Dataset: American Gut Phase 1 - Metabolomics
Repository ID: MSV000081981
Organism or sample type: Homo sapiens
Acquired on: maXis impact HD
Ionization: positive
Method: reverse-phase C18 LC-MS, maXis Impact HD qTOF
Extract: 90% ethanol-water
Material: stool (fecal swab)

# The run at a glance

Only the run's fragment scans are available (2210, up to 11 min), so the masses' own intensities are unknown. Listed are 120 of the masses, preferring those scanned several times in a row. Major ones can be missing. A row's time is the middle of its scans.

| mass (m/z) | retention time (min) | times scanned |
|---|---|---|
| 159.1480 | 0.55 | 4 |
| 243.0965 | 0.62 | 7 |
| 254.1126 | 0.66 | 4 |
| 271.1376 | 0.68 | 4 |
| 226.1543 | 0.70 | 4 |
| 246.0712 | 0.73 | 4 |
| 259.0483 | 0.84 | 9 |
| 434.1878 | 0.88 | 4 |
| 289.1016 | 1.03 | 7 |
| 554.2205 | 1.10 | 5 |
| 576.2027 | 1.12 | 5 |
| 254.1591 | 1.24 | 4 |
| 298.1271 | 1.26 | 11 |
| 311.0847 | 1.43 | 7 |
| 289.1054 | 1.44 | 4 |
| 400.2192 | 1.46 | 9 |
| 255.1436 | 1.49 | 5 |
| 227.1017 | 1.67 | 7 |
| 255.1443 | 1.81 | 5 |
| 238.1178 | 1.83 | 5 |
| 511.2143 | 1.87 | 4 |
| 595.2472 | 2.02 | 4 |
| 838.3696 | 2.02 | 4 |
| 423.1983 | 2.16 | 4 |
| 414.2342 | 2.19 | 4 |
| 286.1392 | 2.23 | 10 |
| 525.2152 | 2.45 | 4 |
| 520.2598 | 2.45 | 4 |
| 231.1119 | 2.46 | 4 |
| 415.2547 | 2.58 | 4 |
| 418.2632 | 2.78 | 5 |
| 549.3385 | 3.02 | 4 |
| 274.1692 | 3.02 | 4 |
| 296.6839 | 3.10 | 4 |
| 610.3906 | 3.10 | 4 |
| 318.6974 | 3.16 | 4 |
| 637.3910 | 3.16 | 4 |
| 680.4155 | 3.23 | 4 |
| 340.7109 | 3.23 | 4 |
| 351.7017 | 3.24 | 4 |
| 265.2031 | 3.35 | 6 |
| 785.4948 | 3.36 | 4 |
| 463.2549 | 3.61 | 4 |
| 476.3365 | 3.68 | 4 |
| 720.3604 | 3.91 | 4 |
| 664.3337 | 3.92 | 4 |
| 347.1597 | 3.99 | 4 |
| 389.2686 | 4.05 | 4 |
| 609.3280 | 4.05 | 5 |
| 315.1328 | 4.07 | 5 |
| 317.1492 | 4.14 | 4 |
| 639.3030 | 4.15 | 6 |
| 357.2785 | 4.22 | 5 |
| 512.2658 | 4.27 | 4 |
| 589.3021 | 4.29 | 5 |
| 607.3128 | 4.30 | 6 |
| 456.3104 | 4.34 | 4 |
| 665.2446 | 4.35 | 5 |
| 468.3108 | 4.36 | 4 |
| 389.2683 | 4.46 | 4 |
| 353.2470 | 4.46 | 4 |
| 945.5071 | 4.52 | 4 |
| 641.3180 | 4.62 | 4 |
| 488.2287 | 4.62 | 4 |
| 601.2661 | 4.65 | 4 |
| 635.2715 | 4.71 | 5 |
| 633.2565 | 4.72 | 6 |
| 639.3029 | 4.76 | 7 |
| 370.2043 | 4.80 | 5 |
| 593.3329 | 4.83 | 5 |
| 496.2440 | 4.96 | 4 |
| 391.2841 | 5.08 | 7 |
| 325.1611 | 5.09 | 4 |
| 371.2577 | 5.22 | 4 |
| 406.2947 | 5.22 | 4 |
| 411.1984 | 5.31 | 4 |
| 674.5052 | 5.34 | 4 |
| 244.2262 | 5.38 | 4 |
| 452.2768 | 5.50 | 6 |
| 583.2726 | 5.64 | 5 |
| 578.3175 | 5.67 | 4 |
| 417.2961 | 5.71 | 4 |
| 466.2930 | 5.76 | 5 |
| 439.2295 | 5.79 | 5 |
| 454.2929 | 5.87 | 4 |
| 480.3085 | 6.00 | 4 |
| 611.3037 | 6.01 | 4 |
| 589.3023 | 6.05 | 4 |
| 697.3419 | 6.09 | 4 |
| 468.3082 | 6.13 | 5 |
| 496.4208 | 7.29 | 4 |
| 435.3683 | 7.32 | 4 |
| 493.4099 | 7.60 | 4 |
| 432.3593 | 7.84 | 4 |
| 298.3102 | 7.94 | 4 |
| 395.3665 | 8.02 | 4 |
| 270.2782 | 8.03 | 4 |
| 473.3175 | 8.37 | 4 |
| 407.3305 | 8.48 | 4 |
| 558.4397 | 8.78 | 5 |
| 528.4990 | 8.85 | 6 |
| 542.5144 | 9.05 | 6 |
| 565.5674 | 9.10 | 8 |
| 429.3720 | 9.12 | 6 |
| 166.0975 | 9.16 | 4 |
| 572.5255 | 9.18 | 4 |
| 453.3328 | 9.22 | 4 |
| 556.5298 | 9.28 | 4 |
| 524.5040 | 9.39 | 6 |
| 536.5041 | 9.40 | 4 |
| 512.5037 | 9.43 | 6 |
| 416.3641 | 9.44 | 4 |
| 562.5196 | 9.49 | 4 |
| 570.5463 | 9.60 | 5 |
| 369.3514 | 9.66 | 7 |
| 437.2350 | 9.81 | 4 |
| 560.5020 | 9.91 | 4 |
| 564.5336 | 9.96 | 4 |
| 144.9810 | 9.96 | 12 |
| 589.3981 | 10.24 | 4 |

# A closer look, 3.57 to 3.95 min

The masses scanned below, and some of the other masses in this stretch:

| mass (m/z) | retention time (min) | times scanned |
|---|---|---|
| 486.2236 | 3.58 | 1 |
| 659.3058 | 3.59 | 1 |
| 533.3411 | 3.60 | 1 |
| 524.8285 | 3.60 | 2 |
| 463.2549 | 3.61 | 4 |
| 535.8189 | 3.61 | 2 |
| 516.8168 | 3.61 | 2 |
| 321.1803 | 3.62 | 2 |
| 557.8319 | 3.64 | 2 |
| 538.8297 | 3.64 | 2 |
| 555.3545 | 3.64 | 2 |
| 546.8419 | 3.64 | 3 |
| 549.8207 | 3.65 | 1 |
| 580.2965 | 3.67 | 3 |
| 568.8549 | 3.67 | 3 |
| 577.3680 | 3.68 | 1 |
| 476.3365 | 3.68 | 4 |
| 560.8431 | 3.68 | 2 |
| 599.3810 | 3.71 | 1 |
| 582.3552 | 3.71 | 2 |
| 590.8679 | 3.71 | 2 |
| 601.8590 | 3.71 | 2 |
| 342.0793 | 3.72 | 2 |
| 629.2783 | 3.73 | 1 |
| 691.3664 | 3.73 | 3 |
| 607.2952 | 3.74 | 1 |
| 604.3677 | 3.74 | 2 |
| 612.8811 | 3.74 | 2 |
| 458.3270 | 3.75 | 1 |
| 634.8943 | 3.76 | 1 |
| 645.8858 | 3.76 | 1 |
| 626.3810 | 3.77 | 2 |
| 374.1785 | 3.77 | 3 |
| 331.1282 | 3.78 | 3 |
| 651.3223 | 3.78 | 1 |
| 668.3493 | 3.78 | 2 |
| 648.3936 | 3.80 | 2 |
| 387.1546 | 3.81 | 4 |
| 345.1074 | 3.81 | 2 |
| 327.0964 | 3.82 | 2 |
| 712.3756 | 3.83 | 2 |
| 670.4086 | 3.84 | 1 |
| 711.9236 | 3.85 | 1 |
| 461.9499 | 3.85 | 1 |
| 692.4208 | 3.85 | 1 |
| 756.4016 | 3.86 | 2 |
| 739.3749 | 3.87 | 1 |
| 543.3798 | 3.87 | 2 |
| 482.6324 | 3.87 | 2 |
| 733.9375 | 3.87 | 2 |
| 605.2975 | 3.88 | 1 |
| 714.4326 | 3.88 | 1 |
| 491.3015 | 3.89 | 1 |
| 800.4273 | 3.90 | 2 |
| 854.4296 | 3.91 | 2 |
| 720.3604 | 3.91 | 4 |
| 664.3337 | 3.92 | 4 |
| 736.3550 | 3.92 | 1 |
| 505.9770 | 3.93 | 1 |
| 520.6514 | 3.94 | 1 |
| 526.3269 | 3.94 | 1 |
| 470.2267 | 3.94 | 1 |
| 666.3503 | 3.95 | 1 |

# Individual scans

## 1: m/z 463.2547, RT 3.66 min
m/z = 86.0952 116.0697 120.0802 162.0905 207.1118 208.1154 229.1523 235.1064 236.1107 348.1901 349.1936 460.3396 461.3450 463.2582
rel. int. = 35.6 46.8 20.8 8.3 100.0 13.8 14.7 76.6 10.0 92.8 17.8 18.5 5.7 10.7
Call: Assigned product ions: 348.1901 C18H26N3O4+, 207.1118 C11H15N2O2+. C23H35N4O6+; most likely C23H34N4O6 as [M+H]+. No structure assigned. (p = 0.95).
Chance of each structure for C23H34N4O6 [M+H]+: CCC(C)C(NC(=O)C(Cc1ccccc1)NC(=O)C(N)CO)C(=O)N1CCCC1C(=O)O (in silico), p=7%; CC(C)CC(NC(=O)C(Cc1ccccc1)NC(=O)C(N)CO)C(=O)N1CCCC1C(=O)O (in silico), p=7%; something else, p=86%

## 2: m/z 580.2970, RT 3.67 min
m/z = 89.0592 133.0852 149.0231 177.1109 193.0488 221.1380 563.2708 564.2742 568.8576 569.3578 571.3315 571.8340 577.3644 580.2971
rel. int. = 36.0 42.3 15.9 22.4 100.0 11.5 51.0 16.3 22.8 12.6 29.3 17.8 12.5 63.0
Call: Precursor loses NH3 to 563.2708. Fragments: 193.0488 C10H9O4+, 133.0852 C6H13O3+. Tentative composition C26H46NO13+. (p = 0.67).
Chance of each structure for C26H42O13 [M+NH4]+: O=C(O)c1ccccc1C(=O)OCCOCCOCCOCCOCCOCCOCCOCCOCCO (in silico), p=17%; something else, p=83%

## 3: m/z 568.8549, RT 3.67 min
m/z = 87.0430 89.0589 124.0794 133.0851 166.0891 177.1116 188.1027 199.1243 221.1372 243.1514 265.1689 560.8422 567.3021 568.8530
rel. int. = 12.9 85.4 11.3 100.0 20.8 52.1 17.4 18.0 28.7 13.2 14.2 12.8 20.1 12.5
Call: By mass alone: 89.0589 C4H9O2+, 87.0430 C4H7O2+. Possible markers: 89.0589 (polyethylene glycol unit). No formula scored well. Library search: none.

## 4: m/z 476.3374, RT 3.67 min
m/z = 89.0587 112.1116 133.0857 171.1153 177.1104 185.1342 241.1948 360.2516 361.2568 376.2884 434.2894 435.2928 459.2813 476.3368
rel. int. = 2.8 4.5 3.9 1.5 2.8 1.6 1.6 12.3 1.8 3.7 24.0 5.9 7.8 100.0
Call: Precursor loses C3H6 to 434.2894. Tentative composition C28H46NO5+. The call may need more than this one scan. (p = 0.60)

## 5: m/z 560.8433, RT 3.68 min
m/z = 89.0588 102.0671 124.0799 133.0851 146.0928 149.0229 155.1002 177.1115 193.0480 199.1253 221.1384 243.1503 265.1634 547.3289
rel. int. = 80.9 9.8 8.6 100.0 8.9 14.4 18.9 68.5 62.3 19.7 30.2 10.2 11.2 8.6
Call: By mass alone: 89.0588 C4H9O2+. Possible markers: 89.0588 (polyethylene glycol unit). No formula scored well. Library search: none.

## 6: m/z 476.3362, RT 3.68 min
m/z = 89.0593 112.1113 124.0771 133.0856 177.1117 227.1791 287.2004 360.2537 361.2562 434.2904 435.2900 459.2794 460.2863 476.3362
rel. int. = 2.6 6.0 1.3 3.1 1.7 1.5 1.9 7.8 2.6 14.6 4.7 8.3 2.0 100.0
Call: By mass alone: 112.1113 C7H14N+, 89.0593 C4H9O2+. Possible markers: 89.0593 (polyethylene glycol unit). No formula scored well. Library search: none.

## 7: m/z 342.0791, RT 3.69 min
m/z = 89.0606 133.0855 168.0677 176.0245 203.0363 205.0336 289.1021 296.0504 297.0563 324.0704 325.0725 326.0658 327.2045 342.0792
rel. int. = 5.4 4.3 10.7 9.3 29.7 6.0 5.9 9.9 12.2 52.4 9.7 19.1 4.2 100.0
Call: [M+H]+, C18H13ClFN3O, OCc1ncc2n1-c1ccc(Cl)cc1C(c1ccccc1F)=NC2, alpha-Hydroxymidazolam [level 2]

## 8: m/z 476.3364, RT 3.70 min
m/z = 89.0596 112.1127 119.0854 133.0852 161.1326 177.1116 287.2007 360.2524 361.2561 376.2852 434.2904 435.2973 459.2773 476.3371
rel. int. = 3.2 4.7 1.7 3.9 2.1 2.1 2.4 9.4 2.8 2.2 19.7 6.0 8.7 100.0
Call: Tentative composition C28H46NO5+. The call may need more than this one scan. (p = 0.62)

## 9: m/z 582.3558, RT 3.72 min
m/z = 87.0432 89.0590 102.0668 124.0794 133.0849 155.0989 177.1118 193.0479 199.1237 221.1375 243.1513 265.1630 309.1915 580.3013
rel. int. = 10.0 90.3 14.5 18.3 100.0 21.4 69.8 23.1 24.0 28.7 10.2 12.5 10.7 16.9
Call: By mass alone: 89.0590 C4H9O2+, 87.0432 C4H7O2+. Possible markers: 89.0590 (polyethylene glycol unit). No formula scored well. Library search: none.

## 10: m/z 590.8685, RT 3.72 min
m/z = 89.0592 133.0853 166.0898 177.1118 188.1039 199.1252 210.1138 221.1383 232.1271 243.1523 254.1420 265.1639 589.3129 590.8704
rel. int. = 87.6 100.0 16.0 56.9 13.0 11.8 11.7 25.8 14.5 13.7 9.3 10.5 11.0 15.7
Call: By mass alone: 89.0592 C4H9O2+. Possible markers: 89.0592 (polyethylene glycol unit). No formula scored well. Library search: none.

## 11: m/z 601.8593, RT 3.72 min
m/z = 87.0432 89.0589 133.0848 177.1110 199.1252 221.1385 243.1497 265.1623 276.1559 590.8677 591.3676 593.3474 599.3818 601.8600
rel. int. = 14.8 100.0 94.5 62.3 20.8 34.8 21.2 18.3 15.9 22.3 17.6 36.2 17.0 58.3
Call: By mass alone: 89.0589 C4H9O2+, 87.0432 C4H7O2+. Possible markers: 89.0589 (polyethylene glycol unit). No formula scored well. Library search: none.

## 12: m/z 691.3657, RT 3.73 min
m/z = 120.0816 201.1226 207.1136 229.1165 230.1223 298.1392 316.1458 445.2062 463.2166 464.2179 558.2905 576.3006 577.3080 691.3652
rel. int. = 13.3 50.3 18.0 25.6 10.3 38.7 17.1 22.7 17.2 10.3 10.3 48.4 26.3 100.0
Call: Peaks explained: 576.3006 C28H42N5O8+, 463.2166 C22H31N4O7+, 201.1226 C9H17N2O3+. C33H51N6O10+; most likely C33H50N6O10 as [M+H]+. No structure assigned. (p = 0.95).
Chance of each structure for C33H50N6O10 [M+H]+: CCC(C)C(NC(=O)C(Cc1ccccc1)NC(=O)C(CO)NC(=O)C(CC(C)C)NC(=O)C(N)CC(=O)O)C(=O)N1CCCC1C(=O)O (in silico), p=7%; CCC(C)C(NC(=O)C(N)CC(=O)O)C(=O)NC(CO)C(=O)NC(Cc1ccccc1)C(=O)NC(C(=O)N1CCCC1C(=O)O)C(C)CC (in silico), p=4%; something else, p=89%

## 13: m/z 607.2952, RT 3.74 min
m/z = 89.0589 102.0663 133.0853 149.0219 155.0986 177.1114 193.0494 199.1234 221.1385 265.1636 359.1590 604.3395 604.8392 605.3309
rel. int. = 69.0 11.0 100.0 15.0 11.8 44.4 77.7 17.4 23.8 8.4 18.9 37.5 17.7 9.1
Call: Fragment formulas: 193.0494 C10H9O4+, 177.1114 C8H17O4+, 133.0853 C6H13O3+, 89.0589 C4H9O2+. C28H47O14+; most likely C28H46O14 as [M+H]+. No structure assigned. (p = 0.97).
Chance of each structure for C28H46O14 [M+H]+: O=C(O)c1ccccc1C(=O)OCCOCCOCCOCCOCCOCCOCCOCCOCCOCCO (in silico), p=7%; O=C(OCCOCCOCCOCCOCCO)c1ccc(C(=O)OCCOCCOCCOCCOCCO)cc1, p=4%; O=C(OCCOCCOCCOCCOCCO)c1ccccc1C(=O)OCCOCCOCCOCCOCCO (in silico), p=3%; something else, p=86%

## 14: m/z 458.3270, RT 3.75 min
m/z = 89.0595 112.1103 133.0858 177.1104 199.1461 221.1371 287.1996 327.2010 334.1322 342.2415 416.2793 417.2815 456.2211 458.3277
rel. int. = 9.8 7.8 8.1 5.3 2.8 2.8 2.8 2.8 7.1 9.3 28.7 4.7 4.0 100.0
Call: Precursor loses C3H6 to 416.2793. By mass alone: 112.1103 C7H14N+, 89.0595 C4H9O2+. Possible markers: 89.0595 (polyethylene glycol unit). No formula scored well. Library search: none.

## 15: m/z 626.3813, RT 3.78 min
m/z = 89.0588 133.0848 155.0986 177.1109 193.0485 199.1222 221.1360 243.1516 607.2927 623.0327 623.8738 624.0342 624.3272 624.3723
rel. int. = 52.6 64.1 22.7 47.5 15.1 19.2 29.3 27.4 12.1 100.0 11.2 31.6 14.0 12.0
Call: By mass alone: 89.0588 C4H9O2+. Possible markers: 89.0588 (polyethylene glycol unit). No formula scored well. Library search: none.

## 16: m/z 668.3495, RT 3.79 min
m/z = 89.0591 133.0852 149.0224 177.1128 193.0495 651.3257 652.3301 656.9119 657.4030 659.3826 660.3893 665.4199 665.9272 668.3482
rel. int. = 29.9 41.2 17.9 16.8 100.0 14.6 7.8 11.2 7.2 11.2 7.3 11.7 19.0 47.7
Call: Assigned ions: 193.0495 C10H9O4+, 133.0852 C6H13O3+. C30H54NO15+; most likely C30H50O15 as [M+NH4]+. No structure assigned. (p = 0.79).
Chance of each structure for C30H50O15 [M+NH4]+: O=C(O)c1ccccc1C(=O)OCCOCCOCCOCCOCCOCCOCCOCCOCCOCCOCCO (in silico), p=13%; O=C(OCCOCCOCCOCCOCCO)c1ccccc1C(=O)OCCOCCOCCOCCOCCOCCO (in silico), p=3%; something else, p=84%

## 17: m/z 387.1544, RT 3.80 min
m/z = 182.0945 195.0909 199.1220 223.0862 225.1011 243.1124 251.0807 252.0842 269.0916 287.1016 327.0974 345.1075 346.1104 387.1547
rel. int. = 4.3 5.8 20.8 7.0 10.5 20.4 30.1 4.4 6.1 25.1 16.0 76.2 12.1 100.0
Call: Fragment formulas: 345.1075 C17H17N2O6+, 287.1016 C15H15N2O4+, 251.0807 C15H11N2O2+. C20H23N2O6+; most likely C20H22N2O6 as [M+H]+. No structure assigned. (p = 0.95)

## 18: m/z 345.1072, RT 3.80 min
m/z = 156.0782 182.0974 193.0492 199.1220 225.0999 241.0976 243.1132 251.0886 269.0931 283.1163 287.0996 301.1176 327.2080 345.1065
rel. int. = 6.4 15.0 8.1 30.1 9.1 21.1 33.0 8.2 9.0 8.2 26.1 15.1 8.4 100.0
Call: Precursor loses CO2 to 301.1176. No formula scored well. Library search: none.

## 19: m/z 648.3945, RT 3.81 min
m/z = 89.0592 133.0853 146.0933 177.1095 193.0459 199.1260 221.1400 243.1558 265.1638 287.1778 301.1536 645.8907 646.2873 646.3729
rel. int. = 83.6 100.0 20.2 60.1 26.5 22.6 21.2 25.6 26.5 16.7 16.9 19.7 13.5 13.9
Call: Fragment formulas: 287.1778 C22H23+, 265.1638 C12H25O6+, 243.1558 C13H23O4+, 133.0853 C6H13O3+, 89.0592 C4H9O2+. Tentative composition C32H58NO12+. (p = 0.57)

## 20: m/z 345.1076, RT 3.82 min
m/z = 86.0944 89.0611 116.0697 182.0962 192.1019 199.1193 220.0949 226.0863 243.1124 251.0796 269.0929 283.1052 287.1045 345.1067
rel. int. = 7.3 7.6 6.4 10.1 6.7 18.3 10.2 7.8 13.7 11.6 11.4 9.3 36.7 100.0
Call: By mass alone: 116.0697 C5H10NO2+. No formula scored well. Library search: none.

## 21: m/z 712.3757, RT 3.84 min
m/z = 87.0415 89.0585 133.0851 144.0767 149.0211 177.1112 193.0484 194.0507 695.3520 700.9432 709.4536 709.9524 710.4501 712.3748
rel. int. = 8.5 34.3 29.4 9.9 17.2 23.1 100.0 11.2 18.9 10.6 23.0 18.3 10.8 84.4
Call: Assigned ions: 193.0484 C10H9O4+, 177.1112 C8H17O4+, 149.0211 C8H5O3+, 133.0851 C6H13O3+, 89.0585 C4H9O2+. C32H58NO16+; most likely C32H54O16 as [M+NH4]+. No structure assigned. (p = 0.71).
Chance of each structure for C32H54O16 [M+NH4]+: O=C(O)c1ccccc1C(=O)OCCOCCOCCOCCOCCOCCOCCOCCOCCOCCOCCOCCO (in silico), p=14%; O=C(OCCOCCOCCOCCOCCOCCO)c1ccccc1C(=O)OCCOCCOCCOCCOCCOCCO (in silico), p=3%; something else, p=83%

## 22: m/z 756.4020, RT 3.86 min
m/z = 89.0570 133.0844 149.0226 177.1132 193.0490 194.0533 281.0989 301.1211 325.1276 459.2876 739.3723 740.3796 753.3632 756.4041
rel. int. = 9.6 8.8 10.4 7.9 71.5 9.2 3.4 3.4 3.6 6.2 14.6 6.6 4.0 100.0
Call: Precursor loses NH3 to 739.3723. Ranked ion formulas (unconfirmed): C40H58N3O11+ 0.13. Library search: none.

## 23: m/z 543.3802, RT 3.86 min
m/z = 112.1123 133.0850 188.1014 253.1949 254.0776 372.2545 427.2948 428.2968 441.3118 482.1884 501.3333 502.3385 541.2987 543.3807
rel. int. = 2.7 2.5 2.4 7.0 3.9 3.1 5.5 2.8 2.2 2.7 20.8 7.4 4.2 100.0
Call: Precursor loses C3H6 to 501.3333. By mass alone: 112.1123 C7H14N+. Ranked ion formulas (unconfirmed): C29H55N2O5S+ 0.09. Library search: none.

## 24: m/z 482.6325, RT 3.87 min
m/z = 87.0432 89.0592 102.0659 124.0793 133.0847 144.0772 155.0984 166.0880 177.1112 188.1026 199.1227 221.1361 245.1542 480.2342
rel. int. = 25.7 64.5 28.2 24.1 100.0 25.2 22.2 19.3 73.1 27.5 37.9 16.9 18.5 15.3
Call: By mass alone: 89.0592 C4H9O2+, 87.0432 C4H7O2+. Possible markers: 89.0592 (polyethylene glycol unit). No formula scored well. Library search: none.

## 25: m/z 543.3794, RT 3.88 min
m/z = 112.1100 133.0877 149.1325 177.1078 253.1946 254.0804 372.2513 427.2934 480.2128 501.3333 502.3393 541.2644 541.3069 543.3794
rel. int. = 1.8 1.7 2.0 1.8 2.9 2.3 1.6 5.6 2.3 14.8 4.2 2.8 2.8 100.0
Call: By mass alone: 149.1325 C11H17+. No formula scored well. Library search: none.

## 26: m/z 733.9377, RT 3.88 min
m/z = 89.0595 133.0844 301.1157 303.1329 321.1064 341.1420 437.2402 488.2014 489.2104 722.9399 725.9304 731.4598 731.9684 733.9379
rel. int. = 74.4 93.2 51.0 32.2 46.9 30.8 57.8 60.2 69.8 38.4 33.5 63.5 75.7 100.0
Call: By mass alone: 89.0595 C4H9O2+. Possible markers: 89.0595 (polyethylene glycol unit). No formula scored well. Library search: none.

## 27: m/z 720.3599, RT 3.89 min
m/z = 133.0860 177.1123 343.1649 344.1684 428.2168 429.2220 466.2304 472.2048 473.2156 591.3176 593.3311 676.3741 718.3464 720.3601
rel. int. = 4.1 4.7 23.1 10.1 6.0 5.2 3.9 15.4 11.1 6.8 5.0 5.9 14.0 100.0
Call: Precursor loses C5H7NO3 to 591.3176. No formula scored well. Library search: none.

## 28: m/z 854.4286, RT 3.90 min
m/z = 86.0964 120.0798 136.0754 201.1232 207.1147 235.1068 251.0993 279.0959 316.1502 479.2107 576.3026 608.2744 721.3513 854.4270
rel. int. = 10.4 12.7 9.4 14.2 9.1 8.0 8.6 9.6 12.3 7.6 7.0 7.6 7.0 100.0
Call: By mass alone: 136.0754 C8H10NO+, 120.0798 C8H10N+, 86.0964 C5H12N+. Possible markers: 136.0754 (tyrosine immonium), 120.0798 (phenylalanine immonium), 86.0964 (leucine or isoleucine immonium). No formula scored well. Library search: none.

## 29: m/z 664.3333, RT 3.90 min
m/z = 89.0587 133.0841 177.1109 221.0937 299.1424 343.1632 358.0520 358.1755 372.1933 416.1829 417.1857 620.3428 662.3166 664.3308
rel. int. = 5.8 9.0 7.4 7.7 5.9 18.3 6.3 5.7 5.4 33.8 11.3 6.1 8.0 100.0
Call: Precursor loses CO2 to 620.3428. By mass alone: 89.0587 C4H9O2+. Possible markers: 89.0587 (polyethylene glycol unit). No formula scored well. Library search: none.

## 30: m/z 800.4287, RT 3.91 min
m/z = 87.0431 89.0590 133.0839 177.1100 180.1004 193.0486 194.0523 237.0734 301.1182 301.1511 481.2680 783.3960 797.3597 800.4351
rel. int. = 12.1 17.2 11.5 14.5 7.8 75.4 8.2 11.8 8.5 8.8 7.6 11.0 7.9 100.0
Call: Precursor loses NH3 to 783.3960. By mass alone: 89.0590 C4H9O2+, 87.0431 C4H7O2+. Possible markers: 89.0590 (polyethylene glycol unit). No formula scored well. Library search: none.

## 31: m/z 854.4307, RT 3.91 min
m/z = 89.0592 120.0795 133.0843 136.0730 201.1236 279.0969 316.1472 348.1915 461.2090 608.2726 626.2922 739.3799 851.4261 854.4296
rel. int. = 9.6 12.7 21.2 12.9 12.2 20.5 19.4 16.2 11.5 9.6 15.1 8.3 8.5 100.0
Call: By mass alone: 120.0795 C8H10N+, 89.0592 C4H9O2+. Possible markers: 120.0795 (phenylalanine immonium), 89.0592 (polyethylene glycol unit). No formula scored well. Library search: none.

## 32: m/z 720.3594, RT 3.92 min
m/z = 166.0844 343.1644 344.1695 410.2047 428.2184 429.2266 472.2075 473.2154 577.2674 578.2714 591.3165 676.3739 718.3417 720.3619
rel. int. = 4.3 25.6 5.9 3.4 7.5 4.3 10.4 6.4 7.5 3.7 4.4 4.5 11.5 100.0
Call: Precursor loses C5H7NO3 to 591.3165. No formula scored well. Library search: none.

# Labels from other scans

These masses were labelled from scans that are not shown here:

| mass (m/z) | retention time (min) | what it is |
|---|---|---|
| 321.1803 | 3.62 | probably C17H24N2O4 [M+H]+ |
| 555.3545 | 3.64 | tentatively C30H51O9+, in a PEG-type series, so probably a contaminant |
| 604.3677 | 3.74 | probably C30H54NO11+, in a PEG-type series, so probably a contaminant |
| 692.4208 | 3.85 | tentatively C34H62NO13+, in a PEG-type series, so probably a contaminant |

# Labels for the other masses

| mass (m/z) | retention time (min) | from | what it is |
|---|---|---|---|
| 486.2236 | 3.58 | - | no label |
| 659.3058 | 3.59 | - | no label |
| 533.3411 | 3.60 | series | likely a PEG-type polymer or detergent, in a series with steps of C2H4O |
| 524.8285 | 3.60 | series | likely a PEG-type polymer or detergent, in a series with steps of C2H4O |
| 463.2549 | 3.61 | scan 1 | probably C23H34N4O6 [M+H]+ |
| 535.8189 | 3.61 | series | likely a PEG-type polymer or detergent, in a series with steps of C2H4O |
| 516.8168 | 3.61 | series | likely a PEG-type polymer or detergent, in a series with steps of C2H4O |
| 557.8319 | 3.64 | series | likely a PEG-type polymer or detergent, in a series with steps of C2H4O |
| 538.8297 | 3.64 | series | likely a PEG-type polymer or detergent, in a series with steps of C2H4O |
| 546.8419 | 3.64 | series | likely a PEG-type polymer or detergent, in a series with steps of C2H4O |
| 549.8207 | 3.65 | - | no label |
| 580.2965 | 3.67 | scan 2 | tentatively C26H46NO13+ |
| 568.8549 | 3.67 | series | likely a PEG-type polymer or detergent, in a series with steps of C2H4O |
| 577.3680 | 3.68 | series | likely a PEG-type polymer or detergent, in a series with steps of C2H4O |
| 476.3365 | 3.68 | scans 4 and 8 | tentatively C28H46NO5+ |
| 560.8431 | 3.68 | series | likely a PEG-type polymer or detergent, in a series with steps of C2H4O |
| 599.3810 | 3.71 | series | likely a PEG-type polymer or detergent, in a series with steps of C2H4O |
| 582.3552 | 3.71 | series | likely a PEG-type polymer or detergent, in a series with steps of C2H4O |
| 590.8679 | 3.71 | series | likely a PEG-type polymer or detergent, in a series with steps of C2H4O |
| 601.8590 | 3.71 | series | likely a PEG-type polymer or detergent, in a series with steps of C2H4O |
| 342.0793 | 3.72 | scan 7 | putatively alpha-Hydroxymidazolam, C18H13ClFN3O [M+H]+ |
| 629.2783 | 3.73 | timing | probably [M+Na]+ of the molecule that gives 607.2952 (C28H46O14) |
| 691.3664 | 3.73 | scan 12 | probably C33H50N6O10 [M+H]+ |
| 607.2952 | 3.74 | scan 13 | probably C28H46O14 [M+H]+ |
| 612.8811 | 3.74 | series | likely a PEG-type polymer or detergent, in a series with steps of C2H4O |
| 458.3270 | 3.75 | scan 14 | no label |
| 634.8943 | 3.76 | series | likely a PEG-type polymer or detergent, in a series with steps of C2H4O |
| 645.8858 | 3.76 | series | likely a PEG-type polymer or detergent, in a series with steps of C2H4O |
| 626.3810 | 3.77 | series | likely a PEG-type polymer or detergent, in a series with steps of C2H4O |
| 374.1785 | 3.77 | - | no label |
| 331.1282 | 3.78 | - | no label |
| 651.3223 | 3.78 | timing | probably [M+H]+ of the molecule that gives 668.3493 (C30H50O15) |
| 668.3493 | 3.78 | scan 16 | probably C30H50O15 [M+NH4]+ |
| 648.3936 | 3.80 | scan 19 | tentatively C32H58NO12+, in a PEG-type series, so probably a contaminant |
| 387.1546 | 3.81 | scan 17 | probably C20H22N2O6 [M+H]+ |
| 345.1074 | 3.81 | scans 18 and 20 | no label |
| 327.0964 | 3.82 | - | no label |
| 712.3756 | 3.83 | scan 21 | probably C32H54O16 [M+NH4]+ |
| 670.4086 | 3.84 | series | likely a PEG-type polymer or detergent, in a series with steps of C2H4O |
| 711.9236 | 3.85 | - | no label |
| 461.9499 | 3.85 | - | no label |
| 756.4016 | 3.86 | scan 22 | no label |
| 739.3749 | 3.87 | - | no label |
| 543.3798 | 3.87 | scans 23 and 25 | no label |
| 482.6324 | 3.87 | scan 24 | no label |
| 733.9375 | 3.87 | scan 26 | no label |
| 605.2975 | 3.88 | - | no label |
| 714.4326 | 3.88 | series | likely a PEG-type polymer or detergent, in a series with steps of C2H4O |
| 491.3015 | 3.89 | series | likely a PEG-type polymer or detergent, in a series with steps of C2H4O |
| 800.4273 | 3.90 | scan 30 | no label |
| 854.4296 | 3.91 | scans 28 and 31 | no label |
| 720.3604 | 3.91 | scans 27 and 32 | no label |
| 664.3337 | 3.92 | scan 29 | no label |
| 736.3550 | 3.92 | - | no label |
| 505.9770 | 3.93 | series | likely a PEG-type polymer or detergent, in a series with steps of C2H4O |
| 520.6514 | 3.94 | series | likely a PEG-type polymer or detergent, in a series with steps of C2H4O |
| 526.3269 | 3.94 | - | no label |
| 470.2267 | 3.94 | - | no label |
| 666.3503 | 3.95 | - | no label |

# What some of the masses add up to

- At 3.74 min, 2 masses probably come from one molecule, C28H46O14: 607.2952 [M+H]+ and 629.2783 [M+Na]+.
- At 3.78 min, 2 masses probably come from one molecule, C30H50O15: 668.3493 [M+NH4]+ and 651.3223 [M+H]+.